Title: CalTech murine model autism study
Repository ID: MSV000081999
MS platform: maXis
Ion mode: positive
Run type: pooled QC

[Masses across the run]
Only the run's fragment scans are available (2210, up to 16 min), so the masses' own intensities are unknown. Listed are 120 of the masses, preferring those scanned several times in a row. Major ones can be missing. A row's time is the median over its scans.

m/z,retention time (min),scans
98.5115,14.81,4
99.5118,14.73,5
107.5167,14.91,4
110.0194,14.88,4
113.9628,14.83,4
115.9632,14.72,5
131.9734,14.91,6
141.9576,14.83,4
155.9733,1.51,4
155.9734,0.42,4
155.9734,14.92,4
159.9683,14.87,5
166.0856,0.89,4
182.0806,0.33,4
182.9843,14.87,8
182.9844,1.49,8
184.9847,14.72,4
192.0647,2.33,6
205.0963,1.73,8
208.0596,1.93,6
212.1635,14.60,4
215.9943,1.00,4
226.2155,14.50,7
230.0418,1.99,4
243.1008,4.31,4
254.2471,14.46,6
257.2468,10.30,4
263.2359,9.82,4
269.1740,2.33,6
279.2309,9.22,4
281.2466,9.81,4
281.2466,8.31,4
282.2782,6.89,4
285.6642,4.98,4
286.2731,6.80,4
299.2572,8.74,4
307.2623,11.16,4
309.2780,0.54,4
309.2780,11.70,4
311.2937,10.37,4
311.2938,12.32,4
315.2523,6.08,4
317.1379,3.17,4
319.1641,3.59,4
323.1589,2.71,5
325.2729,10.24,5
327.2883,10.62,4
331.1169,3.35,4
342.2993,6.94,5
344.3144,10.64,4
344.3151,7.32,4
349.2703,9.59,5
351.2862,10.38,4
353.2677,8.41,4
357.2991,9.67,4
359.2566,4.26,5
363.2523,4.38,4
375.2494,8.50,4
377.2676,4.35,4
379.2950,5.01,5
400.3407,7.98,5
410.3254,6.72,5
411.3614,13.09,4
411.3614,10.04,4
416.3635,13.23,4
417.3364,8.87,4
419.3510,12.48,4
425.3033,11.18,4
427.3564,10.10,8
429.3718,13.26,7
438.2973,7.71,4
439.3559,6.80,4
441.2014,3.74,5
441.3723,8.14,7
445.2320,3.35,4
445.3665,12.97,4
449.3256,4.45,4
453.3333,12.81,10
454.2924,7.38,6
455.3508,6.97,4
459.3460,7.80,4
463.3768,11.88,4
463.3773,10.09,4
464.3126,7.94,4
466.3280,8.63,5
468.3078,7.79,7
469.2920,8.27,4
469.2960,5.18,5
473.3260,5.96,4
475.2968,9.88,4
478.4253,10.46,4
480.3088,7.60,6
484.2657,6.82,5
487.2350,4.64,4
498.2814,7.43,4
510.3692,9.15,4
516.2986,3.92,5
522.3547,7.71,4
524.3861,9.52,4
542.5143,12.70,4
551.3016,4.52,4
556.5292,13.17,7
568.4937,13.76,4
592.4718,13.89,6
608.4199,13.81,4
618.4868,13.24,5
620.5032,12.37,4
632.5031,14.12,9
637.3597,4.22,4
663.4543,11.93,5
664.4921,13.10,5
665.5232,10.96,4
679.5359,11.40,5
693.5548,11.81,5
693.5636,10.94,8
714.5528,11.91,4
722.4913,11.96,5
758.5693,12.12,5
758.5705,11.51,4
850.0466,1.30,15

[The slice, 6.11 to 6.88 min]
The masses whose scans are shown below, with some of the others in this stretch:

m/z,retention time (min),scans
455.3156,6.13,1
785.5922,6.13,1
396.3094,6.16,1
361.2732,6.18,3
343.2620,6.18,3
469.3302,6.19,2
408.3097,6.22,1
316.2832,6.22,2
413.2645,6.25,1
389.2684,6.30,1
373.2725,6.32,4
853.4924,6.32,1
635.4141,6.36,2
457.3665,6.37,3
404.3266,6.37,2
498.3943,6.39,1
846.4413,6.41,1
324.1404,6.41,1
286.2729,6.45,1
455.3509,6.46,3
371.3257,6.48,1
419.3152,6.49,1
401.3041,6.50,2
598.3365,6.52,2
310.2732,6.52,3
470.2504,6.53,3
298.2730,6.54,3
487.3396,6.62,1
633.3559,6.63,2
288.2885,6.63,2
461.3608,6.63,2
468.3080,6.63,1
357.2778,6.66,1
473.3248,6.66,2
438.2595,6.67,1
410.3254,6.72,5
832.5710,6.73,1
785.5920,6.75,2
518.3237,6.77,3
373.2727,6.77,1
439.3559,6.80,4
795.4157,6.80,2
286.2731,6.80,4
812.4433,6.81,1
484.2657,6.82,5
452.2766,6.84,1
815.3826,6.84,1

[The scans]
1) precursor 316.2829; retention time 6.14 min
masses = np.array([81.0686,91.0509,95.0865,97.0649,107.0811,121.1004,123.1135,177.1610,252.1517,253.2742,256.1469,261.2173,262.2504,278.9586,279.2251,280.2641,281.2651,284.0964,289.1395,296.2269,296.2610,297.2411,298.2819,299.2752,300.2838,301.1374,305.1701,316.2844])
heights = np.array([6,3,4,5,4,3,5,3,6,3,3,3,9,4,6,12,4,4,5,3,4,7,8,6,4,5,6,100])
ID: Best ion formula, uncertain: C18H38NO3+.

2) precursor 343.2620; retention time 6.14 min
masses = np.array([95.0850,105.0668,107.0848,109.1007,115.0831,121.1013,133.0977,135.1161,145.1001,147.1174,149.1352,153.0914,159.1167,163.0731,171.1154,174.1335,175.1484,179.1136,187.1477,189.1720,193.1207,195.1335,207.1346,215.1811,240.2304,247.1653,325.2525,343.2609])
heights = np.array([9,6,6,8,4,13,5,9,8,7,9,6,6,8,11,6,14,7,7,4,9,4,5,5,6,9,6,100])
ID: The ion is C23H35O2+.

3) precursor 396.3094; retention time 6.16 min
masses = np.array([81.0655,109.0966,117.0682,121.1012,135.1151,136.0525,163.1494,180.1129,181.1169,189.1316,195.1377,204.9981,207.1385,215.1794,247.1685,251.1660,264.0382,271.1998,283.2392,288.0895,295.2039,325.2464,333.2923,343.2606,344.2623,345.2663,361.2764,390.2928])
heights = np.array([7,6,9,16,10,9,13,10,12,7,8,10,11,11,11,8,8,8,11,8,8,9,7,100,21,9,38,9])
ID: Likely formula C23H38O4 ([M+NH4]+, ion C23H42NO4+). Estimated probability 0.79.
Peaks:
343.2606: C23H35O2+ (2 H2O + NH3 lost)
215.1794: C16H23+
195.1377: C12H19O2+
180.1129: C11H16O2+•
121.1012: C9H13+

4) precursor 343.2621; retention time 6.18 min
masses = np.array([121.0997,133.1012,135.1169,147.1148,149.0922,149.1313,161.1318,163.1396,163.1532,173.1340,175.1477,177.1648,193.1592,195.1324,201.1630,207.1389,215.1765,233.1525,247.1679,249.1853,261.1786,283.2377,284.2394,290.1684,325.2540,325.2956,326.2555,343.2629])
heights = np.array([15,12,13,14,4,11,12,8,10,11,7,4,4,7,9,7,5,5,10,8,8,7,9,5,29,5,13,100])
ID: Elutes with scan 3, and together they fit one molecule, C23H38O4, as [M+NH4]+ there and [M+H-2H2O]+ here. That would make the ion C23H35O2+.

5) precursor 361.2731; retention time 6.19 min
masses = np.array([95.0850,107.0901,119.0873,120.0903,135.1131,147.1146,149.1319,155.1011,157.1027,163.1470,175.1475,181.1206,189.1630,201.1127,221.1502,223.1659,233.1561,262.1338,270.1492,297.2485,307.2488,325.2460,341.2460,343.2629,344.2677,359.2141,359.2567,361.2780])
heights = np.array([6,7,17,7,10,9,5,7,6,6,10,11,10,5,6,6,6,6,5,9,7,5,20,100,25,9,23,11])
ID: Appears at about the same time as scan 3, and together they fit one molecule, C23H38O4, as [M+NH4]+ there and [M+H-H2O]+ here. So this ion is probably C23H37O3+.
Peaks:
343.2629: C23H35O2+ (H2O lost)
189.1630: C14H21+
181.1206: C11H17O2+
175.1475: C13H19+
163.1470: C12H19+
149.1319: C11H17+
95.0850: C7H11+
Chance of each structure for C23H36O3 [M+H]+:
CC(CC(=O)O)C1CCC2C3CC=C4CC(O)CCC4(C)C3CCC12C 10%
CC12CCC3(OCCO3)C(C)(C)C1=CCC1C2CCC2(C)C(O)CCC12 7%
not listed 83%

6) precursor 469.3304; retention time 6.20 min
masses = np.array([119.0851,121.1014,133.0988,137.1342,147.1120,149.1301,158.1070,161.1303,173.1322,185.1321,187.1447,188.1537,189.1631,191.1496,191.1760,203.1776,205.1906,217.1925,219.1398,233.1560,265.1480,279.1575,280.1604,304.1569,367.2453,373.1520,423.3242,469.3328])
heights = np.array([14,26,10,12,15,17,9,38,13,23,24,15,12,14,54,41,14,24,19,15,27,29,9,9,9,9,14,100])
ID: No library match. No formula scored well. Neutral losses: CH2O2 to 423.3242. Fragments with one fitting formula: 173.1322 C13H17+, 147.1120 C6H15N2O2+, 121.1014 C9H13+, 119.0851 C9H11+.

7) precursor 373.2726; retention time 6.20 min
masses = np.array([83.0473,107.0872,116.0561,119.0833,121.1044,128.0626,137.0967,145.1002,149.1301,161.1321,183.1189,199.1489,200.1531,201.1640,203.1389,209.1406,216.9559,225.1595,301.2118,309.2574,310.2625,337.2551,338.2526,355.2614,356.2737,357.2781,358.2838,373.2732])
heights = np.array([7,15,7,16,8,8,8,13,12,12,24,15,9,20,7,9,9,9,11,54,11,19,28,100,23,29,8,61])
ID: The ion is C24H37O3+.

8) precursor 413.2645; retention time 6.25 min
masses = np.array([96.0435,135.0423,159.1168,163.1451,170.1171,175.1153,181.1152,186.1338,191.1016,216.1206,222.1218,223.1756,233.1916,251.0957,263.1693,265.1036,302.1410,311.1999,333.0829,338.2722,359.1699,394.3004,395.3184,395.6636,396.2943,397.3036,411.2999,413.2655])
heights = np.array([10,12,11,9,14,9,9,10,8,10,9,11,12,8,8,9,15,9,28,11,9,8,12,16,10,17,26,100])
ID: Best ion formula, uncertain: C24H38NaO4+. Another ion of the same compound would help confirm this. Some main peaks are unassigned, so the spectrum may be mixed.

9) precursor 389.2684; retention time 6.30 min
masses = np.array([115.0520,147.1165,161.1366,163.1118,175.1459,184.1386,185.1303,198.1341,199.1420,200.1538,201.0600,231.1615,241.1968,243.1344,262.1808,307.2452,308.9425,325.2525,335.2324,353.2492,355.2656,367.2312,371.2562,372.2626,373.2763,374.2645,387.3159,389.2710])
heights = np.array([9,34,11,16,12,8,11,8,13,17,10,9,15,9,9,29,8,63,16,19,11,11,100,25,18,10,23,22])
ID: Likely formula C24H36O4 ([M+H]+, ion C24H37O4+). Estimated probability 0.76.
Peaks:
389.2710: C24H37O4+ precursor
372.2626: C24H36O3+•
371.2562: C24H35O3+ (H2O lost)
325.2525: C23H33O+ (CH2O2 + H2O lost)
163.1118: C11H15O+
147.1165: C11H15+
Chance of each structure for C24H36O4 [M+H]+:
3,12-Diketocholanic acid, CC(CCC(=O)O)C1CCC2C3CCC4CC(=O)CCC4(C)C3CC(=O)C12C 25%
9(11),(5beta)-Cholenic acid-3alpha-ol-12-one, CC(CCC(=O)O)C1CCC2C3CCC4CC(O)CCC4(C)C3=CC(=O)C12C 8%
3alpha-Hydroxy-12-oxo-5beta-chol-8-en-24-oic Acid, CC(CCC(=O)O)C1CCC2C3=C(CC(=O)C21C)C1(C)CCC(O)CC1CC3 7%
not listed 60%

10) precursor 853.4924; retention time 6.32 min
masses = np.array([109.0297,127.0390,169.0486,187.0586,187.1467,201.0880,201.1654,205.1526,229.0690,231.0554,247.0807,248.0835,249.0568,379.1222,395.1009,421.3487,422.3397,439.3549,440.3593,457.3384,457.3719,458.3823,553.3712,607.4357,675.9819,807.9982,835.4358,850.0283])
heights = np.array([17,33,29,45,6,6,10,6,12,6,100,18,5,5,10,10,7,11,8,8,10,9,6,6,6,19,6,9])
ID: Best ion formula, uncertain: C45H73O15+. Estimated probability 0.89.
Peaks:
553.3712: C31H53O8+
439.3549: C30H47O2+
421.3487: C23H49O6+
395.1009: C11H23O15+
379.1222: C15H23O11+
247.0807: C10H15O7+
229.0690: C10H13O6+
187.1467: C14H19+
187.0586: C8H11O5+
169.0486: C8H9O4+
127.0390: C6H7O3+

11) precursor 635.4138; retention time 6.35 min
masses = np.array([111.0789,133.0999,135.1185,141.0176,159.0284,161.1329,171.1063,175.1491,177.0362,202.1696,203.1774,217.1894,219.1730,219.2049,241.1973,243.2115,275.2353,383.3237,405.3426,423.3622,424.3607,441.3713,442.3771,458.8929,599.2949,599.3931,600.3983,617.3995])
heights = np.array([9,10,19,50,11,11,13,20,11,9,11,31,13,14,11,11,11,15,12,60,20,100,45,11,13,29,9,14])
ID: The ion is C36H59O9+. Estimated probability 0.99.
Peaks:
617.3995: C36H57O8+ (H2O lost)
599.3931: C36H55O7+ (2 H2O lost)
441.3713: C30H49O2+
423.3622: C30H47O+
275.2353: C19H31O+
219.1730: C15H23O+
159.0284: C6H7O5+
141.0176: C6H5O4+
133.0999: C10H13+

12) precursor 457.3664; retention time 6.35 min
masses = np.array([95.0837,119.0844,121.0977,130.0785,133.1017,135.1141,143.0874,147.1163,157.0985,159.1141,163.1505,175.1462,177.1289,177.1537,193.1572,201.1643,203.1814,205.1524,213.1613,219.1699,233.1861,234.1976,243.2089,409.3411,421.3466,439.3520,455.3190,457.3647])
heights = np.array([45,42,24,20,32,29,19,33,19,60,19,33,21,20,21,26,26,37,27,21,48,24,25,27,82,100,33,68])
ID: The ion is C30H49O3+.

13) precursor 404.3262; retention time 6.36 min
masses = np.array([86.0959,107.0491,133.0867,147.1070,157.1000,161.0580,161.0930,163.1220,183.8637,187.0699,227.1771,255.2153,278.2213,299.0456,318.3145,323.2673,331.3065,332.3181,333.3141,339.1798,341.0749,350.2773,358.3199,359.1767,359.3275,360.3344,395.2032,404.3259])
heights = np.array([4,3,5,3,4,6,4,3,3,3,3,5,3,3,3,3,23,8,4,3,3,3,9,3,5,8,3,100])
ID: Best ion formula, uncertain: C24H42N3O2+. A better scan would help confirm this. Estimated probability 0.78.
Peaks:
404.3259: C24H42N3O2+ precursor
360.3344: C23H42N3+ (CO2 lost)
359.3275: C23H41N3+•
358.3199: C23H40N3+ (CH2O2 lost)
350.2773: C20H36N3O2+ (C4H6 lost)
333.3141: C23H41O+ (CHN3O lost)
332.3181: C22H40N2+•
323.2673: C19H35N2O2+ (C5H7N lost)
318.3145: C22H40N+ (C2H2N2O2 lost)
278.2213: C16H28N3O+
163.1220: C10H15N2+
161.0580: C8H7N3O+•
157.1000: C12H13+
107.0491: C7H7O+
86.0959: C5H12N+

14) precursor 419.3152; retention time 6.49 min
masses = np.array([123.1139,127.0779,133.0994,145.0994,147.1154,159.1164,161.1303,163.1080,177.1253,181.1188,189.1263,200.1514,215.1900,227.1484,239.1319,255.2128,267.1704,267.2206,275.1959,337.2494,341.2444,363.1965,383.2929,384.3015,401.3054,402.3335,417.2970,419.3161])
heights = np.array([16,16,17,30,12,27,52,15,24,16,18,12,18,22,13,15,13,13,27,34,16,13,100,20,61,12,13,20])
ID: The ion is C26H43O4+. Some main peaks are unassigned, so the spectrum may be mixed.

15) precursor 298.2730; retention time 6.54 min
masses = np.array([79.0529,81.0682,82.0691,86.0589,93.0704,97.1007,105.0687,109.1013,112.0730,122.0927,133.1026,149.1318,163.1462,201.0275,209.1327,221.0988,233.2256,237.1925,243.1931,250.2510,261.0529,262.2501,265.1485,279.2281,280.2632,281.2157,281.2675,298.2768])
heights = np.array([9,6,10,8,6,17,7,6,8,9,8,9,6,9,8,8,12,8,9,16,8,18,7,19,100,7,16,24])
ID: The ion is C18H36NO2+. Estimated probability 0.99.
Peaks:
280.2632: C18H34NO+ (H2O lost)
250.2510: C17H32N+ (CH4O2 lost)
233.2256: C17H29+
149.1318: C11H17+
109.1013: C8H13+
105.0687: C8H9+
97.1007: C7H13+
93.0704: C7H9+
86.0589: C4H8NO+
79.0529: C6H7+

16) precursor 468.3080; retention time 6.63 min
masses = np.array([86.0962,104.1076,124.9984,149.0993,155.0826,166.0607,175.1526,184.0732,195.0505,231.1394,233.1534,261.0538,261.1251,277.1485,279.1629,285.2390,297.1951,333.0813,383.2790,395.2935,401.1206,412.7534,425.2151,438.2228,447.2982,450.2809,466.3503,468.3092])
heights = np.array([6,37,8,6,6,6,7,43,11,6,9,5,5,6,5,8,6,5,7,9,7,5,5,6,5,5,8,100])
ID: [M+H]+ of LPC 14:0, C22H46NO7P (rule-based lipid annotation).
Peaks:
468.3092: C22H47NO7P+ precursor
233.1534: C15H21O2+
184.0732: C5H15NO4P+
155.0826: C5H16O3P+
124.9984: C2H6O4P+
86.0962: C5H12N+

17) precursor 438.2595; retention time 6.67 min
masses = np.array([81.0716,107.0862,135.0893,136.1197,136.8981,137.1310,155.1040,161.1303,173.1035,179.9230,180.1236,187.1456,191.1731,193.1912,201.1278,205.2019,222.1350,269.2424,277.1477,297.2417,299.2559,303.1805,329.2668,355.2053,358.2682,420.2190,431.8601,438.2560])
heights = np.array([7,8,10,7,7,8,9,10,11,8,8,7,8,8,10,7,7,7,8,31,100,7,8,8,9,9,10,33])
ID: LPE 15:1, C20H40NO7P, [M+H]+; lysophosphatidylethanolamine by its class-specific fragments.
Peaks:
438.2560: C20H41NO7P+ precursor
329.2668: C19H37O4+
299.2559: C18H35O3+
297.2417: C18H33O3+
137.1310: C10H17+

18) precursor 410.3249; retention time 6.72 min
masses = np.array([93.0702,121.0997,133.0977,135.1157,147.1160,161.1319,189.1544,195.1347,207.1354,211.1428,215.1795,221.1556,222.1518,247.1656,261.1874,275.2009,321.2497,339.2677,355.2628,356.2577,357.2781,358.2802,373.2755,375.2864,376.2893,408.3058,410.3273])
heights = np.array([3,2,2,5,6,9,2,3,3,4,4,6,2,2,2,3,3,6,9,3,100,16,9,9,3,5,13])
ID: Likely formula C24H40O4 ([M+NH4]+, ion C24H44NO4+). Estimated probability 0.97. Class: Steroids and steroid derivatives.
Peaks:
410.3273: C24H44NO4+ precursor
375.2864: C24H39O3+ (H2O + NH3 lost)
357.2781: C24H37O2+ (2 H2O + NH3 lost)
339.2677: C24H35O+
215.1795: C16H23+
161.1319: C12H17+
147.1160: C11H15+
135.1157: C10H15+
Chance of each structure for C24H40O4 [M+NH4]+:
Deoxycholic acid, CC(CCC(=O)O)C1CCC2C3CCC4CC(O)CCC4(C)C3CC(O)C12C 20%
Hyodeoxycholic acid, CC(CCC(=O)O)C1CCC2C3CC(O)C4CC(O)CCC4(C)C3CCC12C 12%
ChenoDeoxyCholic acid, CC(CCC(=O)O)C1CCC2C3C(O)CC4CC(O)CCC4(C)C3CCC12C 8%
11beta,12beta-Dihydroxy-5beta-cholan-24-oic Acid, CC(CCC(=O)O)C1CCC2C3CCC4CCCCC4(C)C3C(O)C(O)C12C 7%
CC(CCC(=O)O)C1CCC2C3CCC4CC(O)CCC4(C)C3C(O)CC12C 6%
not listed 47%

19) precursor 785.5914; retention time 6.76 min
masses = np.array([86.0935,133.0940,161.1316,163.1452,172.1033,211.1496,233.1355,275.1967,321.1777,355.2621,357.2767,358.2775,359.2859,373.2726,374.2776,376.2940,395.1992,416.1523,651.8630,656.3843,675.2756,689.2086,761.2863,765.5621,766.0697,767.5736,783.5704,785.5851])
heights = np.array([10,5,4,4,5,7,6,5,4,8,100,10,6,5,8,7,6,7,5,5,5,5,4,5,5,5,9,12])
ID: Elutes with scan 18, and the two masses fit one molecule, C24H40O4, as [M+NH4]+ there and [2M+H]+ here. The ion is then C48H81O8+.
Peaks:
785.5851: C48H81O8+ precursor
395.1992: C28H27O2+
373.2726: C24H37O3+
357.2767: C24H37O2+
355.2621: C24H35O2+
161.1316: C12H17+

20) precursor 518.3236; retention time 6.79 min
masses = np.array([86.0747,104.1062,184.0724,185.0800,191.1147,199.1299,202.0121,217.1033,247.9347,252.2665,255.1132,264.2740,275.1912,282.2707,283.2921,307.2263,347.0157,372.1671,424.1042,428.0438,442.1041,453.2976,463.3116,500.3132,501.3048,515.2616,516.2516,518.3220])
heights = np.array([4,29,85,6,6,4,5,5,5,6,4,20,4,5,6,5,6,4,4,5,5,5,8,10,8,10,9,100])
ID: Level 3: LPC 18:3 | C26H48NO7P | [M+H]+.
Peaks:
518.3220: C26H49NO7P+ precursor
500.3132: C26H47NO6P+ (H2O lost)
307.2263: C19H31O3+
255.1132: C13H20O3P+
252.2665: C17H34N+
185.0800: C9H13O4+
184.0724: C5H15NO4P+
104.1062: C5H14NO+

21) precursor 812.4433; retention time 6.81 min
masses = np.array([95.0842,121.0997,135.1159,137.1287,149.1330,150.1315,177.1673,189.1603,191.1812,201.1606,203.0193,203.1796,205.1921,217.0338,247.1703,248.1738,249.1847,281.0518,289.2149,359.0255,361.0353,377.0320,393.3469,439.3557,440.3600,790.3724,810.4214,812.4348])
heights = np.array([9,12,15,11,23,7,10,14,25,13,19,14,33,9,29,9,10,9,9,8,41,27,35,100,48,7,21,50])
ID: The ion is C41H66NO15+. A better scan would help confirm this.

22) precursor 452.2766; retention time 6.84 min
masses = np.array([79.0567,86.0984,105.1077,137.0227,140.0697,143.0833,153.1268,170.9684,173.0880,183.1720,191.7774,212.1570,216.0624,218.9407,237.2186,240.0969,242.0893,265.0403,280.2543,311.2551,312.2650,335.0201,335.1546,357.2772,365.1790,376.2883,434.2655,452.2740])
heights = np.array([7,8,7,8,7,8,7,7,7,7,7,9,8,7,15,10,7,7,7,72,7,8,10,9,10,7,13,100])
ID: lysophosphatidylethanolamine; LPE 16:1; C21H42NO7P; [M+H]+. Double-bond position and branching are not determined.
Peaks:
452.2740: C21H43NO7P+ precursor
434.2655: C21H41NO6P+ (H2O lost)
311.2551: C19H35O3+
216.0624: C5H15NO6P+
170.9684: C2H4O7P+
153.1268: C10H17O+
140.0697: C7H10NO2+
137.0227: C7H5O3+

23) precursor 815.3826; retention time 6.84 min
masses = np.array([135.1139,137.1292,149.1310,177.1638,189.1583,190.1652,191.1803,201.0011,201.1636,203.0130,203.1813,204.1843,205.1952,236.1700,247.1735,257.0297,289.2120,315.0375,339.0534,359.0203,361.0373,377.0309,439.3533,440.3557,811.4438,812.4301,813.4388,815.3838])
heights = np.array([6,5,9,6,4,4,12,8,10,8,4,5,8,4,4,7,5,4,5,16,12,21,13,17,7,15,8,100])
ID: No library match. No formula scored well. Fragments with one fitting formula: 149.1310 C11H17+.

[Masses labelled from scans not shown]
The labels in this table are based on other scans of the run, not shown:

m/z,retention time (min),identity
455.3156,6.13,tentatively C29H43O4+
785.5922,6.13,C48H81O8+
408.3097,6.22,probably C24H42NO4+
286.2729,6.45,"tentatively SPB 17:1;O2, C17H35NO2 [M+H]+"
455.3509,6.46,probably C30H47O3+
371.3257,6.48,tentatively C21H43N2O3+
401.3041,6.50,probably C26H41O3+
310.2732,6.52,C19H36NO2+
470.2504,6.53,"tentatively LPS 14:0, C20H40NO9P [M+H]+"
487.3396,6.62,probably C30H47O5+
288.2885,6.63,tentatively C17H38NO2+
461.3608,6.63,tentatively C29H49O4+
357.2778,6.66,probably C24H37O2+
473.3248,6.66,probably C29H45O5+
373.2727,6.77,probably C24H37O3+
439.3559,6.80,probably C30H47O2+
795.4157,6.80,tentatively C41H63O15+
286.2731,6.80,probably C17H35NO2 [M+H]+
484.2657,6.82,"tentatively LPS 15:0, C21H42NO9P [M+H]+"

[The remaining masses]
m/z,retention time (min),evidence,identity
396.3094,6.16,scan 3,probably C23H38O4 [M+NH4]+
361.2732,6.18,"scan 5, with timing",probably [M+H-H2O]+ of the molecule that gives 396.3094 (C23H38O4)
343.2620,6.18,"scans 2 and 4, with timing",probably [M+H-2H2O]+ of the molecule that gives 396.3094 (C23H38O4)
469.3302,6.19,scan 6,unknown
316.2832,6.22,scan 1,tentatively C18H38NO3+
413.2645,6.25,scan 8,tentatively C24H38NaO4+ (the spectrum may be mixed)
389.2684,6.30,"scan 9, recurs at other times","probably C24H36O4 [M+H]+ (perhaps background, or a peak's tail)"
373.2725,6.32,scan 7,probably C24H37O3+
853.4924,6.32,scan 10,tentatively C45H73O15+
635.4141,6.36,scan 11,C36H59O9+
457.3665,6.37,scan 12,probably C30H49O3+
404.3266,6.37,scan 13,tentatively C24H42N3O2+
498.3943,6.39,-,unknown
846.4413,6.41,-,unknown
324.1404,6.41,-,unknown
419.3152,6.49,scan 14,probably C26H43O4+ (the spectrum may be mixed)
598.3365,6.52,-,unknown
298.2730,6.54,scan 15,C18H36NO2+
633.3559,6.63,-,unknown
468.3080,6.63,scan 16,"LPC 14:0, C22H46NO7P [M+H]+"
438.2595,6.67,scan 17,"LPE 15:1, C20H40NO7P [M+H]+"
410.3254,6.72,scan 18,probably C24H40O4 [M+NH4]+
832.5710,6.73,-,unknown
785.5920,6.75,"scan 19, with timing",probably [2M+H]+ of the molecule that gives 410.3254 (C24H40O4)
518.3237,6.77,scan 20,"LPC 18:3, C26H48NO7P [M+H]+"
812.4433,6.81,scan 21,probably C41H66NO15+
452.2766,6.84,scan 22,"LPE 16:1, C21H42NO7P [M+H]+"
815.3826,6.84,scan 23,unknown

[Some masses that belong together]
- At 6.16 min, 3 masses probably come from one molecule, C23H38O4: 396.3094 [M+NH4]+, 361.2732 [M+H-H2O]+ and 343.2620 [M+H-2H2O]+.
- At 6.72 min, 2 masses probably come from one molecule, C24H40O4: 410.3254 [M+NH4]+ and 785.5920 [2M+H]+.